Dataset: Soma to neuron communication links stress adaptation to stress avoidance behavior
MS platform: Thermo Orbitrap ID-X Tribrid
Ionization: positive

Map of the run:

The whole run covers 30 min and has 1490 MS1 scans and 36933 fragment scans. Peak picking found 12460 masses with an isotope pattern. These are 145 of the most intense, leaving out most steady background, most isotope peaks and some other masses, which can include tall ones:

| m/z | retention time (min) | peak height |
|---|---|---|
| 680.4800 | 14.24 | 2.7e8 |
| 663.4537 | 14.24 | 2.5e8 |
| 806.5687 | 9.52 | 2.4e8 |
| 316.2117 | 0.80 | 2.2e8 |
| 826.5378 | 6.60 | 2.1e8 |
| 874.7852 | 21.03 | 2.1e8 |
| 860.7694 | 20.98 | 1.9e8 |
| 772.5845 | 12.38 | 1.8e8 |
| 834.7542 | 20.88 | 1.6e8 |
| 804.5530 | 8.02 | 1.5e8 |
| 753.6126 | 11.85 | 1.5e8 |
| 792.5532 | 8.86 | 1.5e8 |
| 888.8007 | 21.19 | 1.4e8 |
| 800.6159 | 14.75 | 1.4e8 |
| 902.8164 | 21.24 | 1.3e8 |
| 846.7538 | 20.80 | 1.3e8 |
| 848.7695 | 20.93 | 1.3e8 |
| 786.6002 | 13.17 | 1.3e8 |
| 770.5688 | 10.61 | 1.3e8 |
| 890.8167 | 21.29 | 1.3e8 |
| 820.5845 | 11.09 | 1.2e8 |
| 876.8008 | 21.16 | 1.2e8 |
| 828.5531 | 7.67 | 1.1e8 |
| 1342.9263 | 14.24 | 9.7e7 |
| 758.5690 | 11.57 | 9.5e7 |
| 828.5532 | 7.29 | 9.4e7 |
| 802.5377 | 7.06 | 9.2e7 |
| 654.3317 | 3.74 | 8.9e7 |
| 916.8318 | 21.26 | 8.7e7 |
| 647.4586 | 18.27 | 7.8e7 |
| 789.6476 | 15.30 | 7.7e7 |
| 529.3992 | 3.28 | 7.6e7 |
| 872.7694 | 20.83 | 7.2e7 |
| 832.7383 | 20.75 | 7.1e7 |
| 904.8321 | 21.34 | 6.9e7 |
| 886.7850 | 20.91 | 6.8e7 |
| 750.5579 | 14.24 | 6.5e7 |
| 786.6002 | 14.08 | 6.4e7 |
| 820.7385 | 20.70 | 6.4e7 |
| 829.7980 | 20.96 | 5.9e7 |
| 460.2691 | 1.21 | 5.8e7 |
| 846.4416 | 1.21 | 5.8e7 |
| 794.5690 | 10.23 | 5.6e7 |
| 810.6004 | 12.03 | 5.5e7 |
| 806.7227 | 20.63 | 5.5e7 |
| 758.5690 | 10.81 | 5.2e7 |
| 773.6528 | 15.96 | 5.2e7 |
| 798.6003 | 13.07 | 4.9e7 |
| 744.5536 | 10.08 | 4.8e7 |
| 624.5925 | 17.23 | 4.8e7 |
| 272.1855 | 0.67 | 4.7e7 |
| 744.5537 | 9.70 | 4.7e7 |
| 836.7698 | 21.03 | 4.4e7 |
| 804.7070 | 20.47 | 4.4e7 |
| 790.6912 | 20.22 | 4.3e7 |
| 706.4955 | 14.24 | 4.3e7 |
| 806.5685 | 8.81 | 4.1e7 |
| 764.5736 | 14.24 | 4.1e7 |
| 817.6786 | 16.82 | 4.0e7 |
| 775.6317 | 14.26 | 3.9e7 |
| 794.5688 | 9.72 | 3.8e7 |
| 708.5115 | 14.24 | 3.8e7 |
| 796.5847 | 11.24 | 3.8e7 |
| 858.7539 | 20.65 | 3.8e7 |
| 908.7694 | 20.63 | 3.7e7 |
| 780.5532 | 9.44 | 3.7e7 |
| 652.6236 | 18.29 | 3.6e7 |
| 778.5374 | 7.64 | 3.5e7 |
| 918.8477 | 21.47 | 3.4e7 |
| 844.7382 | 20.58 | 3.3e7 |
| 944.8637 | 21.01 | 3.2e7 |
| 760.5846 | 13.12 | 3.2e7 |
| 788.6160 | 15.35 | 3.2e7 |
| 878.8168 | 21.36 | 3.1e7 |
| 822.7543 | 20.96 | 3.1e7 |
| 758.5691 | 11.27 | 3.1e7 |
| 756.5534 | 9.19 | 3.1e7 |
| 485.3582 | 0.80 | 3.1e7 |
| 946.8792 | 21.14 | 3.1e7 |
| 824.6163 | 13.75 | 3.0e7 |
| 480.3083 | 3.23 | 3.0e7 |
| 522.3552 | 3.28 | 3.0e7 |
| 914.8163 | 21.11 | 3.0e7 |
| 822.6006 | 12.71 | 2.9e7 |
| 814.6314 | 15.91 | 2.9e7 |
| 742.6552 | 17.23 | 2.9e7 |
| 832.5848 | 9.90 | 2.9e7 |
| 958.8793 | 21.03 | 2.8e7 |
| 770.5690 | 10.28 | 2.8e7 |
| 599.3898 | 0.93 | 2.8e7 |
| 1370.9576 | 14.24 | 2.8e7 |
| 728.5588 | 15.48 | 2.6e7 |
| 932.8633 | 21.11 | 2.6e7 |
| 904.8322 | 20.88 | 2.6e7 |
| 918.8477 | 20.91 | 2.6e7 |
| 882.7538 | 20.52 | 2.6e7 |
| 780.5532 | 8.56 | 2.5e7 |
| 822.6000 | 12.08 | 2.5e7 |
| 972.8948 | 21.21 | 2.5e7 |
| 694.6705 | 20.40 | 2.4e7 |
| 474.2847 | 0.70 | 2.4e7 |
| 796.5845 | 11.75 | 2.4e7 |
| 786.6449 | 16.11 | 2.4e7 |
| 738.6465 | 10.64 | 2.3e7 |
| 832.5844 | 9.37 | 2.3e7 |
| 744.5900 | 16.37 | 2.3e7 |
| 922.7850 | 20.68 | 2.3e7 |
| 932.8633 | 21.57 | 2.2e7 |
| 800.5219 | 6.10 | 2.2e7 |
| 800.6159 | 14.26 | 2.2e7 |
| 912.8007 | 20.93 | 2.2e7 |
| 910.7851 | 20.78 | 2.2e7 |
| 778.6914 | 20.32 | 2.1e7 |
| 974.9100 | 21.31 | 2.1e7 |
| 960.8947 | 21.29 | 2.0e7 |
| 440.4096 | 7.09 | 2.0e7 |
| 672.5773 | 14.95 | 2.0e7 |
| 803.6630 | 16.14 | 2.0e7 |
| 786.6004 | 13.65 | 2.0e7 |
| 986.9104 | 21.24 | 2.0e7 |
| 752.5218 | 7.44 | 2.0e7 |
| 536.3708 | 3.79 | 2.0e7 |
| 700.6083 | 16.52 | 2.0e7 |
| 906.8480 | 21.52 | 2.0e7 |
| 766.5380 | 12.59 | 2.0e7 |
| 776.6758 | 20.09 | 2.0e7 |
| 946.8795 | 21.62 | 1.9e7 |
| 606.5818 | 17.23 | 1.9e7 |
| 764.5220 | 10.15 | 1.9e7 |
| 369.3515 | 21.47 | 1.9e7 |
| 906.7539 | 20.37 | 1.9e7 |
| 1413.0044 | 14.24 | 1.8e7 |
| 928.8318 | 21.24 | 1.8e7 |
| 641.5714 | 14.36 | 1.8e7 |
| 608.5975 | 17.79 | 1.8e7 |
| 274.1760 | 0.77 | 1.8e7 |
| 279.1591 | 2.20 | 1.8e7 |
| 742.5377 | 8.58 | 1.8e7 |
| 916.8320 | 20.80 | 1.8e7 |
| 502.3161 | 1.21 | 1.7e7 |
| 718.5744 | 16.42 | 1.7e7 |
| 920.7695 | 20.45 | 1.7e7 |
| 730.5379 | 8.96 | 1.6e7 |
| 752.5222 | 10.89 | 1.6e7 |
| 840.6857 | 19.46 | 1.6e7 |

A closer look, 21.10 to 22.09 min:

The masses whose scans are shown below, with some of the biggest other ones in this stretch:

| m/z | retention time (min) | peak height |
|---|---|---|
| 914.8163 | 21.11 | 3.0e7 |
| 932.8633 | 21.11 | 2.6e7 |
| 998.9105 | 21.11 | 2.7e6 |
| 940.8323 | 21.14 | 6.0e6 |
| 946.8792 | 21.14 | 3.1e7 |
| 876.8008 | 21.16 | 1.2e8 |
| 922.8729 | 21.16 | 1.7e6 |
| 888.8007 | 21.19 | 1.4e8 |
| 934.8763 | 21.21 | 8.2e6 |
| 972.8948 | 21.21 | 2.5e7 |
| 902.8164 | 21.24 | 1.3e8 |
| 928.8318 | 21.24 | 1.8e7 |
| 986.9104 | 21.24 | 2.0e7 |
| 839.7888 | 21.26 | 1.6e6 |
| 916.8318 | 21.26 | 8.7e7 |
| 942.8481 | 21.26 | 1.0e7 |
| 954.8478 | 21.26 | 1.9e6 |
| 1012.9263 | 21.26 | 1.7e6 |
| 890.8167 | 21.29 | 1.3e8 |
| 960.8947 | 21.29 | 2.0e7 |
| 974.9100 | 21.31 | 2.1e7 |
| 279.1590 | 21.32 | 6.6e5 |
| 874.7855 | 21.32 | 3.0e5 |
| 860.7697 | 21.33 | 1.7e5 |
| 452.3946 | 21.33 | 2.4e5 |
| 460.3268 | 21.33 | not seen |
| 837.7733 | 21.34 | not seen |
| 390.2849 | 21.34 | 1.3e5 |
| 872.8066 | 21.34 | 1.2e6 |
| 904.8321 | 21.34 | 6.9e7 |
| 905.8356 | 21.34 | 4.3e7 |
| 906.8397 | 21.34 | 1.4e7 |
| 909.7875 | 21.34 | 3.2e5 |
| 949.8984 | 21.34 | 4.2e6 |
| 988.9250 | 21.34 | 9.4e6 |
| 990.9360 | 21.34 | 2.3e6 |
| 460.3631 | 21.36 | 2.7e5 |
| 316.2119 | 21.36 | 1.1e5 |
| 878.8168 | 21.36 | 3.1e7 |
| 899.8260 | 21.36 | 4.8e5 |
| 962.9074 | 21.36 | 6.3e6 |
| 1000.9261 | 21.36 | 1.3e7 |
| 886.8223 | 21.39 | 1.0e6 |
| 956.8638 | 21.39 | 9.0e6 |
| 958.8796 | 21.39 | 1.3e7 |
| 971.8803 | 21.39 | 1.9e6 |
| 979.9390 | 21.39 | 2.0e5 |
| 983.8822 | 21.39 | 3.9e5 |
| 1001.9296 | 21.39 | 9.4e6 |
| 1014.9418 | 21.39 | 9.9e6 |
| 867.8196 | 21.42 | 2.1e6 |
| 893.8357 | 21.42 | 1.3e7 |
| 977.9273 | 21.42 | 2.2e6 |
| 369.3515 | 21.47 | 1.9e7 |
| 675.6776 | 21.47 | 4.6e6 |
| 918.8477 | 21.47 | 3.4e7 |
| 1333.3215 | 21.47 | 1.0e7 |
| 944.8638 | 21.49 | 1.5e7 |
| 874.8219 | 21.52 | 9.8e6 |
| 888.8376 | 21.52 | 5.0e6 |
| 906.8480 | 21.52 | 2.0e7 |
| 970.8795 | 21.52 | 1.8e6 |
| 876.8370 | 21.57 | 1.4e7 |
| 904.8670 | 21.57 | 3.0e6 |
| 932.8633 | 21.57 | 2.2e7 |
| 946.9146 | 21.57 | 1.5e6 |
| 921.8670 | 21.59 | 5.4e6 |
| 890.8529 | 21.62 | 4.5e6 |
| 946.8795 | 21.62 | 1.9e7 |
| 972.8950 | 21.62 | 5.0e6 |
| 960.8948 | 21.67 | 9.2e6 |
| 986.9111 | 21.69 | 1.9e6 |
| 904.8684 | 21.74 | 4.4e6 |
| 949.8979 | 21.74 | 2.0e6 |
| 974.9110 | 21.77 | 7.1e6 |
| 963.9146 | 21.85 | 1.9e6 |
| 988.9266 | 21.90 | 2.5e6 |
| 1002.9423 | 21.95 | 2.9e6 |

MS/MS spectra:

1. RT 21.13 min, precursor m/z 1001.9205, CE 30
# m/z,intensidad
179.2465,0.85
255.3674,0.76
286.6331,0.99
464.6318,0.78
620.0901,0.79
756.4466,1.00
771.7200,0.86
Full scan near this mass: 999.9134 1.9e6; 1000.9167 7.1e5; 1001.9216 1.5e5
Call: Best ion formula, uncertain: C63H121N2O6+. Another ion of the same compound would help confirm this. Much of the strong signal is not assigned to this ion.

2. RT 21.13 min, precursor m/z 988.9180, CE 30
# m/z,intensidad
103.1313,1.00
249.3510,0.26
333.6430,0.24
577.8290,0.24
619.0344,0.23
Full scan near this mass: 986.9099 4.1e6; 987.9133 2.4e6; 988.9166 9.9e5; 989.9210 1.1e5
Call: Best ion formula, uncertain: C63H120NO6+. The selected precursor is its M+2 isotope peak.

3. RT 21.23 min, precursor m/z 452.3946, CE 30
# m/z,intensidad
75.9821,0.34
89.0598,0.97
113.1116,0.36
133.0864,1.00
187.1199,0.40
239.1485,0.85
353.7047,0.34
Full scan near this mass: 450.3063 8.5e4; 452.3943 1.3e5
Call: The ion is C24H54NO6+. Class: Organooxygen compounds.
Peak formulas, by exact mass: 239.1485: C10H23O6+

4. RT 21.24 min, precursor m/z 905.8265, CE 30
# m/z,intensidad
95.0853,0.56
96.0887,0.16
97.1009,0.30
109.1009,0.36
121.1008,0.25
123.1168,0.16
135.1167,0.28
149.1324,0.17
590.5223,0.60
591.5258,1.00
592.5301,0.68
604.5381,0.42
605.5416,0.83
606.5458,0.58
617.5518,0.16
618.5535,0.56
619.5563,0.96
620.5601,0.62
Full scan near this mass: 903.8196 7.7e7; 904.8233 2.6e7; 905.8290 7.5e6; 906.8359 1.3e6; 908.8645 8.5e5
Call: The ion is C56H109N2O6+. Another ion of the same compound would help confirm this.
Peak formulas, by exact mass: 95.0853: C7H11+; 97.1009: C7H13+; 109.1009: C8H13+; 121.1008: C9H13+; 123.1168: C9H15+; 135.1167: C10H15+; 149.1324: C11H17+; 592.5301: C37H70NO4+; 606.5458: C38H72NO4+; 620.5601: C39H74NO4+

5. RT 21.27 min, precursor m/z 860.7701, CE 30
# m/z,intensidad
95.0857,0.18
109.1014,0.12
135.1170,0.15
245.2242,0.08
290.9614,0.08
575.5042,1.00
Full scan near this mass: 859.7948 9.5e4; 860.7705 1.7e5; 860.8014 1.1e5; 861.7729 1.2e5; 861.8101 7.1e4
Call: Ion C54H102NO6+, likely [M+NH4]+ of C54H98O6; structure open. Class: Glycerolipids.
Peak formulas, by exact mass: 95.0857: C7H11+; 109.1014: C8H13+; 135.1170: C10H15+; 575.5042: C37H67O4+

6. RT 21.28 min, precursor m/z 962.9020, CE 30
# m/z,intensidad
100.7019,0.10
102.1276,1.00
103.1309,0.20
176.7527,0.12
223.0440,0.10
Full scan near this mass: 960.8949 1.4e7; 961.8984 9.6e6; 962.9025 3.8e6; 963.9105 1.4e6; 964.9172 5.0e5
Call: Best ion formula, uncertain: C61H118NO6+. The selected precursor is its M+2 isotope peak.

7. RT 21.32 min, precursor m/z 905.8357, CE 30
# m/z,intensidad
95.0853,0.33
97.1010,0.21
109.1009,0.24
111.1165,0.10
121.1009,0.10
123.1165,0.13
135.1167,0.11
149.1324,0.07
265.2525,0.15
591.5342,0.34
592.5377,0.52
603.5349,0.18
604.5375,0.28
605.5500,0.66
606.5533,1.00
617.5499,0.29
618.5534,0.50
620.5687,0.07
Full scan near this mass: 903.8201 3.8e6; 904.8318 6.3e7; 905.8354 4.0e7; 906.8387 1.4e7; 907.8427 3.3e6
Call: The ion is C57H110NO6+. Class: Glycerolipids. The selected precursor is its M+1 isotope peak.

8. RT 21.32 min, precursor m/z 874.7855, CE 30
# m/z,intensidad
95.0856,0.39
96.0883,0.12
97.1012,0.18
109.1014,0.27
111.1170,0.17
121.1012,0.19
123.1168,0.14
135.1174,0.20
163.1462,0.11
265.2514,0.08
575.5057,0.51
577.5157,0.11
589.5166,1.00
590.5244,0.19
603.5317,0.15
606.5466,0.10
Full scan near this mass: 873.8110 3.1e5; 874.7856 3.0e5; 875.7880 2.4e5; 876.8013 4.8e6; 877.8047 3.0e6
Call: triacylglycerol; TG 52:3; C55H100O6; [M+NH4]+.
Peak formulas, by exact mass: 95.0856: C7H11+; 97.1012: C7H13+; 109.1014: C8H13+; 111.1170: C8H15+; 121.1012: C9H13+; 123.1168: C9H15+; 135.1174: C10H15+; 265.2514: C18H33O+; 589.5166: C38H69O4+; 590.5244: C38H70O4+•

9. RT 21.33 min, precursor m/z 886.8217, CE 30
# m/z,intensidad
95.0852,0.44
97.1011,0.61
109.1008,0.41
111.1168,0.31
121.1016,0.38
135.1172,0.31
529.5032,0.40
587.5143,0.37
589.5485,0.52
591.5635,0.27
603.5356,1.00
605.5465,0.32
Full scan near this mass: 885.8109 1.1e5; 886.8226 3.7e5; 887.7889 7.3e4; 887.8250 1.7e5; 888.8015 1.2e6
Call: The ion is C57H108NO5+.

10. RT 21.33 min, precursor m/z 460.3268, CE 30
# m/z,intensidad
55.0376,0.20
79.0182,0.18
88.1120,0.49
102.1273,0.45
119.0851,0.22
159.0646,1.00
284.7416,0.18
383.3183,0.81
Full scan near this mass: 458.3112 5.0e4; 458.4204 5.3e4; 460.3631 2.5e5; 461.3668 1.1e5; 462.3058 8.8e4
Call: Small ions: 159.0646 C7H11O4+, 119.0851 C9H11+, 102.1273 C6H16N+, 88.1120 C5H14N+, 79.0182 C5H3O+.

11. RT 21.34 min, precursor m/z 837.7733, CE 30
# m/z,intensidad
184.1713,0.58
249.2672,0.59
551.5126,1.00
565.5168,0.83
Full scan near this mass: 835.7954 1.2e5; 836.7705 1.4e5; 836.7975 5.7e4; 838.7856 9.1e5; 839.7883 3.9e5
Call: Best ion formula, uncertain: C52H102NO6+. The selected precursor is its M+1 isotope peak.

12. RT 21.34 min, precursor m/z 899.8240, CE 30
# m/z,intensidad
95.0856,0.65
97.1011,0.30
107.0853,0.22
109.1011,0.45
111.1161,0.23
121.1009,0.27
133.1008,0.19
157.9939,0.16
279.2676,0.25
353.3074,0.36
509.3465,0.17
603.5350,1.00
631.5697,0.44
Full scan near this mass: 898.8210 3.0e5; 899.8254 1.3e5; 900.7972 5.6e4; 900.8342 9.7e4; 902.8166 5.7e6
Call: Small ions: 133.1008 C10H13+, 121.1009 C9H13+, 109.1011 C8H13+, 107.0853 C8H11+, 97.1011 C7H13+, 95.0856 C7H11+.

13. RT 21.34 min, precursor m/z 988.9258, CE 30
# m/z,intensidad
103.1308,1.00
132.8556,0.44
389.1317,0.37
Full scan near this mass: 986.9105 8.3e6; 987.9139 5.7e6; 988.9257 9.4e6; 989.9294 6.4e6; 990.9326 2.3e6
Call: Best ion formula, uncertain: C63H122NO6+. Much of the strong signal is not assigned to this ion.

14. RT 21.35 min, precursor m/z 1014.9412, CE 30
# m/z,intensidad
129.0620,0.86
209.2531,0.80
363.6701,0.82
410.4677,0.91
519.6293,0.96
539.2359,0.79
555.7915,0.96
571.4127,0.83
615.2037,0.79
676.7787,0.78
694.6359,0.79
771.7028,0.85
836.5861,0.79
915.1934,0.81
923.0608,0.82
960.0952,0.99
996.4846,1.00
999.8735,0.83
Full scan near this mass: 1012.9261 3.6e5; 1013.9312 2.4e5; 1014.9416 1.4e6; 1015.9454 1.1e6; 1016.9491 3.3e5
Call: Best ion formula, uncertain: C65H124NO6+. A better scan would help confirm this. Much of the strong signal is not assigned to this ion.

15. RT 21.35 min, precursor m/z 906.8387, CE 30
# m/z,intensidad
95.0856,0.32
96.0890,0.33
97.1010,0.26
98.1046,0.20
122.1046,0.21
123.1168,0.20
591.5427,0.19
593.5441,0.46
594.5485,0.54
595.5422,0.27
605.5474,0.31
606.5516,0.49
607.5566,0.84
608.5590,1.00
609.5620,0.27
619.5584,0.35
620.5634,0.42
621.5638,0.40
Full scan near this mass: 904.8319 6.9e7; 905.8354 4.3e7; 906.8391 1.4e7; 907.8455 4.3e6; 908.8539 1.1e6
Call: Best ion formula, uncertain: C57H110NO6+. The selected precursor is its M+2 isotope peak.

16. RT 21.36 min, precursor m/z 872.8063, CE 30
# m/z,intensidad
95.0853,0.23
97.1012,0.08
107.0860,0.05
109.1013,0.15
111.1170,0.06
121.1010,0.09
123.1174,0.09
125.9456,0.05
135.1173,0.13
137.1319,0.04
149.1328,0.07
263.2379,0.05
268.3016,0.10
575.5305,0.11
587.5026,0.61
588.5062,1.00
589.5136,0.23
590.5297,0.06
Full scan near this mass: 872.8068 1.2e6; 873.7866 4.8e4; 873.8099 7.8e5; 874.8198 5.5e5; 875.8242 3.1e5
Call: The ion is C56H106NO5+.

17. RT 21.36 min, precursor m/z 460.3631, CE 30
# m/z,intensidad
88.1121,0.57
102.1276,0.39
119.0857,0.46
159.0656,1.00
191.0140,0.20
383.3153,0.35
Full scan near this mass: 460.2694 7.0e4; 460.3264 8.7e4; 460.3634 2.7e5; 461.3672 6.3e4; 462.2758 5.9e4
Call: The ion is C25H50NO6+.
Peak formulas, by exact mass: 119.0857: C9H11+; 159.0656: C7H11O4+; 383.3153: C23H43O4+ (loss of C2H7NO2)

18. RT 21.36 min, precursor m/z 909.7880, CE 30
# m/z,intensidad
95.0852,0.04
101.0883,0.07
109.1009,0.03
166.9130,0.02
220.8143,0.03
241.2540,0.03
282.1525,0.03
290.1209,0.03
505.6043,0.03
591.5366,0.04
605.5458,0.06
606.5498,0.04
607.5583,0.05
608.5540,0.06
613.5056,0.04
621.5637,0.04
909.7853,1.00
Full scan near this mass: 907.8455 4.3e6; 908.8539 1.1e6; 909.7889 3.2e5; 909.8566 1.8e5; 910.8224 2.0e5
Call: Best ion formula, uncertain: C57H106NaO6+. A better scan would help confirm this.

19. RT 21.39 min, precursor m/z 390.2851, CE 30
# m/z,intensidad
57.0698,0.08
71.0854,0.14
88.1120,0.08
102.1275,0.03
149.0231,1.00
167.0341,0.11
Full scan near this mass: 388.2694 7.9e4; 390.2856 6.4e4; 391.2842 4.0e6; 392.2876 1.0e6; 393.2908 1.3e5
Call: Best ion formula, uncertain: C20H40NO6+. Another ion of the same compound would help confirm this.
Peak formulas, by exact mass: 57.0698: C4H9+; 71.0854: C5H11+; 88.1120: C5H14N+; 149.0231: C8H5O3+; 167.0341: C8H7O4+

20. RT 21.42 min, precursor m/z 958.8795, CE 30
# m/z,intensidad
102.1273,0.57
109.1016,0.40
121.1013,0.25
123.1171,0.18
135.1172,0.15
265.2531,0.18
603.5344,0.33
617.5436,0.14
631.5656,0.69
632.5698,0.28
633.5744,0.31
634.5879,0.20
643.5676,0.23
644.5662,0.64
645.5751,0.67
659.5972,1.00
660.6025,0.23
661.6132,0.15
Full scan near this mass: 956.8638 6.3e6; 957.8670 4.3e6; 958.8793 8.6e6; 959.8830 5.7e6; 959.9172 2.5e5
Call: The ion is C61H116NO6+. Class: Glycerolipids.
Peak formulas, by exact mass: 109.1016: C8H13+; 121.1013: C9H13+; 123.1171: C9H15+; 135.1172: C10H15+; 265.2531: C18H33O+; 603.5344: C39H71O4+; 631.5656: C41H75O4+; 659.5972: C43H79O4+; 661.6132: C43H81O4+

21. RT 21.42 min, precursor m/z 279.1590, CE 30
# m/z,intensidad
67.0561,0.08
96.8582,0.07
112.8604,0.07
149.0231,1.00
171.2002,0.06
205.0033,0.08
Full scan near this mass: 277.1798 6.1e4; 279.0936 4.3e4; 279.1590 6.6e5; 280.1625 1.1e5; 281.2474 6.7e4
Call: Ion C16H23O4+, likely [M+H]+ of C16H22O4; structure open. Class: Benzene and substituted derivatives.
Possible structures for C16H22O4 [M+H]+ (probability): Dibutyl phthalate, CCCCOC(=O)c1ccccc1C(=O)OCCCC: 29%; Octyl hydrogen phthalate, CCCCCCCCOC(=O)c1ccccc1C(=O)O: 4%; Diisobutyl phthalate, CC(C)COC(=O)c1ccccc1C(=O)OCC(C)C: 4%; something else: 63%
Peak formulas, by exact mass: 149.0231: C8H5O3+

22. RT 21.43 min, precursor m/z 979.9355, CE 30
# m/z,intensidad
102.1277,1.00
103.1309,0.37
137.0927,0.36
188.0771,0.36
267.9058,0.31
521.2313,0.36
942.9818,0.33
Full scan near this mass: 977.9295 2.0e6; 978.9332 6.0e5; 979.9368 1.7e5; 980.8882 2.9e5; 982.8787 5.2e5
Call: Best ion formula, uncertain: C61H123N2O6+. Another ion of the same compound would help confirm this. Much of the strong signal is not assigned to this ion.

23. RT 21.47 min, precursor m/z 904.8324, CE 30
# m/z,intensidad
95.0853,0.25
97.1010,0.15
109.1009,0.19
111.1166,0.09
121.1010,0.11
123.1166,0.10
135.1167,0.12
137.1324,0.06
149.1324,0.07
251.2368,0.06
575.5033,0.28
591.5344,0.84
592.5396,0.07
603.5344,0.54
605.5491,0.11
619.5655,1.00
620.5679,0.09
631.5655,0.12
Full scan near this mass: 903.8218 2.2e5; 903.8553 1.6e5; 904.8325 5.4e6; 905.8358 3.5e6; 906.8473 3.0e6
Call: [M+NH4]+ of TG 54:2, C57H106O6 (rule-based lipid annotation). Only the total of carbons and double bonds is known.
Peak formulas, by exact mass: 95.0853: C7H11+; 97.1010: C7H13+; 109.1009: C8H13+; 111.1166: C8H15+; 121.1010: C9H13+; 123.1166: C9H15+; 135.1167: C10H15+; 137.1324: C10H17+; 149.1324: C11H17+; 251.2368: C17H31O+; 575.5033: C37H67O4+; 591.5344: C38H71O4+; 603.5344: C39H71O4+; 605.5491: C39H73O4+; 619.5655: C40H75O4+; 631.5655: C41H75O4+

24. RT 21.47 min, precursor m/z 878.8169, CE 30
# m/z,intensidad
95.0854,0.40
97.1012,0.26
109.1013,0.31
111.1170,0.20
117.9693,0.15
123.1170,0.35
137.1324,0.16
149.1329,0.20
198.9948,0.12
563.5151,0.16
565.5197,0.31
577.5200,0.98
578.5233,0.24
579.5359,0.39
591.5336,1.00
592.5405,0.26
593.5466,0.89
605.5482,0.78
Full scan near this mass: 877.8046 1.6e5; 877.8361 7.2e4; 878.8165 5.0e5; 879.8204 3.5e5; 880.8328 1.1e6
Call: Level 3: TG 52:1 | C55H104O6 | [M+NH4]+.
Peak formulas, by exact mass: 95.0854: C7H11+; 97.1012: C7H13+; 109.1013: C8H13+; 111.1170: C8H15+; 123.1170: C9H15+; 137.1324: C10H17+; 149.1329: C11H17+; 565.5197: C36H69O4+; 591.5336: C38H71O4+; 605.5482: C39H73O4+

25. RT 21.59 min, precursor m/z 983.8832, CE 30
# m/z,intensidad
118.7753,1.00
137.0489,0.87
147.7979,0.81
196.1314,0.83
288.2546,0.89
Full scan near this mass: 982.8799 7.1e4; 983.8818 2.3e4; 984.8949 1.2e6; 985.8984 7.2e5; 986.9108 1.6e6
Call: Best ion formula, uncertain: C63H116NO6+. The selected precursor is its M+1 isotope peak.

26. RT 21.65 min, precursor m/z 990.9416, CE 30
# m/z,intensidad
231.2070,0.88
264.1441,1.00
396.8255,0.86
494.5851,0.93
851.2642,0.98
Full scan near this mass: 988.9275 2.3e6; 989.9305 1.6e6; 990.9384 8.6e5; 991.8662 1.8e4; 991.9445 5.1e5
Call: Best ion formula, uncertain: C63H124NO6+. A better scan would help confirm this. Much of the strong signal is not assigned to this ion.

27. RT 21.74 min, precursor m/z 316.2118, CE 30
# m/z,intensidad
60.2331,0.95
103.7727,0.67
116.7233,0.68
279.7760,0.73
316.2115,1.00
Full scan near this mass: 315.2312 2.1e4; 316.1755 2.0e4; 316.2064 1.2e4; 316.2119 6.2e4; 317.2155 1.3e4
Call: Best ion formula, uncertain: C16H30NO5+. A better scan would help confirm this. Much of the strong signal is not assigned to this ion.

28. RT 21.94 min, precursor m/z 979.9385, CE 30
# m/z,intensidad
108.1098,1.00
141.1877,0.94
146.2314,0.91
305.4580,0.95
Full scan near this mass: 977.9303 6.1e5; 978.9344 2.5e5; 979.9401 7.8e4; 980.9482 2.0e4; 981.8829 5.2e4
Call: Best ion formula, uncertain: C61H123N2O6+. Another ion of the same compound would help confirm this. Much of the strong signal is not assigned to this ion.

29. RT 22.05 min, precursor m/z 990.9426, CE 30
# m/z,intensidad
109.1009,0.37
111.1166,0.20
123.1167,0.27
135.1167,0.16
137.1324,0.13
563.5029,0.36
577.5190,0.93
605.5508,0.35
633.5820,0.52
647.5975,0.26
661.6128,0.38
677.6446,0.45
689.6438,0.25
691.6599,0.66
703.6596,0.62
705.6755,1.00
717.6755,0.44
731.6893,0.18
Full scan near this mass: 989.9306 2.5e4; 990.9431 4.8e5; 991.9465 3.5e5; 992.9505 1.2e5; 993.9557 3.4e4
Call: [M+NH4]+ of TG 60:1, C63H120O6 (rule-based lipid annotation). Only the total of carbons and double bonds is known.
Peak formulas, by exact mass: 109.1009: C8H13+; 111.1166: C8H15+; 123.1167: C9H15+; 135.1167: C10H15+; 137.1324: C10H17+; 563.5029: C36H67O4+; 577.5190: C37H69O4+; 605.5508: C39H73O4+; 633.5820: C41H77O4+; 647.5975: C42H79O4+; 661.6128: C43H81O4+; 677.6446: C44H85O4+; 689.6438: C45H85O4+; 691.6599: C45H87O4+; 703.6596: C46H87O4+; 705.6755: C46H89O4+; 717.6755: C47H89O4+; 731.6893: C48H91O4+

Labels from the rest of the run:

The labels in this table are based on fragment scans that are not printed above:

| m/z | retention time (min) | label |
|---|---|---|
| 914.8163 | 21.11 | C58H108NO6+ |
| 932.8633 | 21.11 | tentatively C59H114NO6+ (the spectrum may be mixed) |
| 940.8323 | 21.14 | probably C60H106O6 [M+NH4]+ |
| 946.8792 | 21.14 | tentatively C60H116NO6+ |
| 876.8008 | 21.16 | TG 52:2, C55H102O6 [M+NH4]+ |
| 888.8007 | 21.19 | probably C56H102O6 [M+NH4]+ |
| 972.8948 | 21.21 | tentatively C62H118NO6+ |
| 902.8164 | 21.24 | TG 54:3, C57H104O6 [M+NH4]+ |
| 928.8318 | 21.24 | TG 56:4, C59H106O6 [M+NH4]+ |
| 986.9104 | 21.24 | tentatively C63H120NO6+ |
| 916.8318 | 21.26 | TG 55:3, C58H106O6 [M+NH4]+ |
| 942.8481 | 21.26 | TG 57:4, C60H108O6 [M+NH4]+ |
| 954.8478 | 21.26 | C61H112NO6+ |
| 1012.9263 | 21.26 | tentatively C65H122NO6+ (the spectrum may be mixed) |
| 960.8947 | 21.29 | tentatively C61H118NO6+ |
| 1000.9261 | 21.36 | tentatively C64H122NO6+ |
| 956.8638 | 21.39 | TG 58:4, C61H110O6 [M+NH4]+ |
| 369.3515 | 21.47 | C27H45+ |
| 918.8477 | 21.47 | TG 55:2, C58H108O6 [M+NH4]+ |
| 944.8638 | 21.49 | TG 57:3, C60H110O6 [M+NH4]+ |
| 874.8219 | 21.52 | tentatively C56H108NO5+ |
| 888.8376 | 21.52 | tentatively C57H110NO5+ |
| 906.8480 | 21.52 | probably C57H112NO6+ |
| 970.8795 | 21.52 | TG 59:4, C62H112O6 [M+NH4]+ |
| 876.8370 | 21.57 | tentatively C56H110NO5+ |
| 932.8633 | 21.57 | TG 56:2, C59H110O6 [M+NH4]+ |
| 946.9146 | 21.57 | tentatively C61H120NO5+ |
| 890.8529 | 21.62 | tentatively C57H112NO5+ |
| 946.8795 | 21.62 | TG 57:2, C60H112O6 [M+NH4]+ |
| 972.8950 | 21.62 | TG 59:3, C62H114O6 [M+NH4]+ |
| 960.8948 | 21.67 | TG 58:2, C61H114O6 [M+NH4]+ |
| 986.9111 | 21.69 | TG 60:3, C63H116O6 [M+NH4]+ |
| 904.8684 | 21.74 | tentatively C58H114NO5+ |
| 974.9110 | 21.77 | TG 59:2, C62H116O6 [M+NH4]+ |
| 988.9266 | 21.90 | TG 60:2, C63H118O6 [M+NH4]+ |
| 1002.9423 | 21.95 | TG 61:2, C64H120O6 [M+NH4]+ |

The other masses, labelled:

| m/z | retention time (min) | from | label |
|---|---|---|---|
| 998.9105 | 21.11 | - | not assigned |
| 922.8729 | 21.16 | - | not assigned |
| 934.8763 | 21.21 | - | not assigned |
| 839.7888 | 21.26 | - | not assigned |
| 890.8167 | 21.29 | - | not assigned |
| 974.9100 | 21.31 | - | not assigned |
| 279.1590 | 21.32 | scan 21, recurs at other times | probably C16H22O4 [M+H]+ (perhaps background, or a peak's tail) |
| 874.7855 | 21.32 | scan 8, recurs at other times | TG 52:3, C55H100O6 [M+NH4]+ (perhaps background, or a peak's tail) |
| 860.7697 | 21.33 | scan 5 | probably C54H98O6 [M+NH4]+ |
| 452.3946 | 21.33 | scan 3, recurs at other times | C24H54NO6+ (perhaps background, or a peak's tail) |
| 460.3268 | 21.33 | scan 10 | not assigned |
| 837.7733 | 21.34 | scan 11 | perhaps an isotope peak of C52H102NO6+ (not in the survey scan, so doubtful) |
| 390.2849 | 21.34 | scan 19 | tentatively C20H40NO6+ |
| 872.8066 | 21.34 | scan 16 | probably C56H106NO5+ |
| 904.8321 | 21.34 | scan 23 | TG 54:2, C57H106O6 [M+NH4]+ |
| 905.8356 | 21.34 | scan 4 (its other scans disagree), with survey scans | probably an isotope peak of 904.8321, and not the ion that its scan alone suggests |
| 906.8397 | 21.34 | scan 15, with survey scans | probably an isotope peak of 904.8321 |
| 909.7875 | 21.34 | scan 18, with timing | probably [M+Na]+ of the molecule that gives 904.8321 (TG 54:2) |
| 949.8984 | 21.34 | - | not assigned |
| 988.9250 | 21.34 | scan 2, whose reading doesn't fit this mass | not assigned |
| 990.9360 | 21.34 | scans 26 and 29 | TG 60:1, C63H120O6 [M+NH4]+ |
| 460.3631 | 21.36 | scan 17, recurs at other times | C25H50NO6+ (perhaps background, or a peak's tail) |
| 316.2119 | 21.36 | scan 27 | tentatively C16H30NO5+ (the spectrum may be mixed) |
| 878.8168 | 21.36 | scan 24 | TG 52:1, C55H104O6 [M+NH4]+ |
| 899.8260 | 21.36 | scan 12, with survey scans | probably an isotope peak of 898.8217 |
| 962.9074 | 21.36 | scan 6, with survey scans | probably an isotope peak of 960.8947 |
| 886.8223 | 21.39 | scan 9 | probably C57H108NO5+ |
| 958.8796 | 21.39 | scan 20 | C61H116NO6+ |
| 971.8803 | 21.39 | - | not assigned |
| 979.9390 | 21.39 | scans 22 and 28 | tentatively C61H123N2O6+ (the spectrum may be mixed) |
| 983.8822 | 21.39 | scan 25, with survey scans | probably an isotope peak of 982.8781 |
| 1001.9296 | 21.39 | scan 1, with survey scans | probably an isotope peak of 1000.9261, and not the ion that its scan alone suggests |
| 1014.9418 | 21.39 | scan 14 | tentatively C65H124NO6+ (the spectrum may be mixed) |
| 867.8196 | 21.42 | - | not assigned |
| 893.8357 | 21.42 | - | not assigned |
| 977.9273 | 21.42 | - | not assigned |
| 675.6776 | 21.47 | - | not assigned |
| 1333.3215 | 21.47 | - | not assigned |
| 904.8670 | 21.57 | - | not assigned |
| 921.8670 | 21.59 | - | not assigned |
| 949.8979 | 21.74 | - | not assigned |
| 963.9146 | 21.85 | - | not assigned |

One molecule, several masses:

- At 21.34 min, 2 masses probably come from one molecule, TG 54:2 (C57H106O6): 904.8321 [M+NH4]+ and 909.7875 [M+Na]+.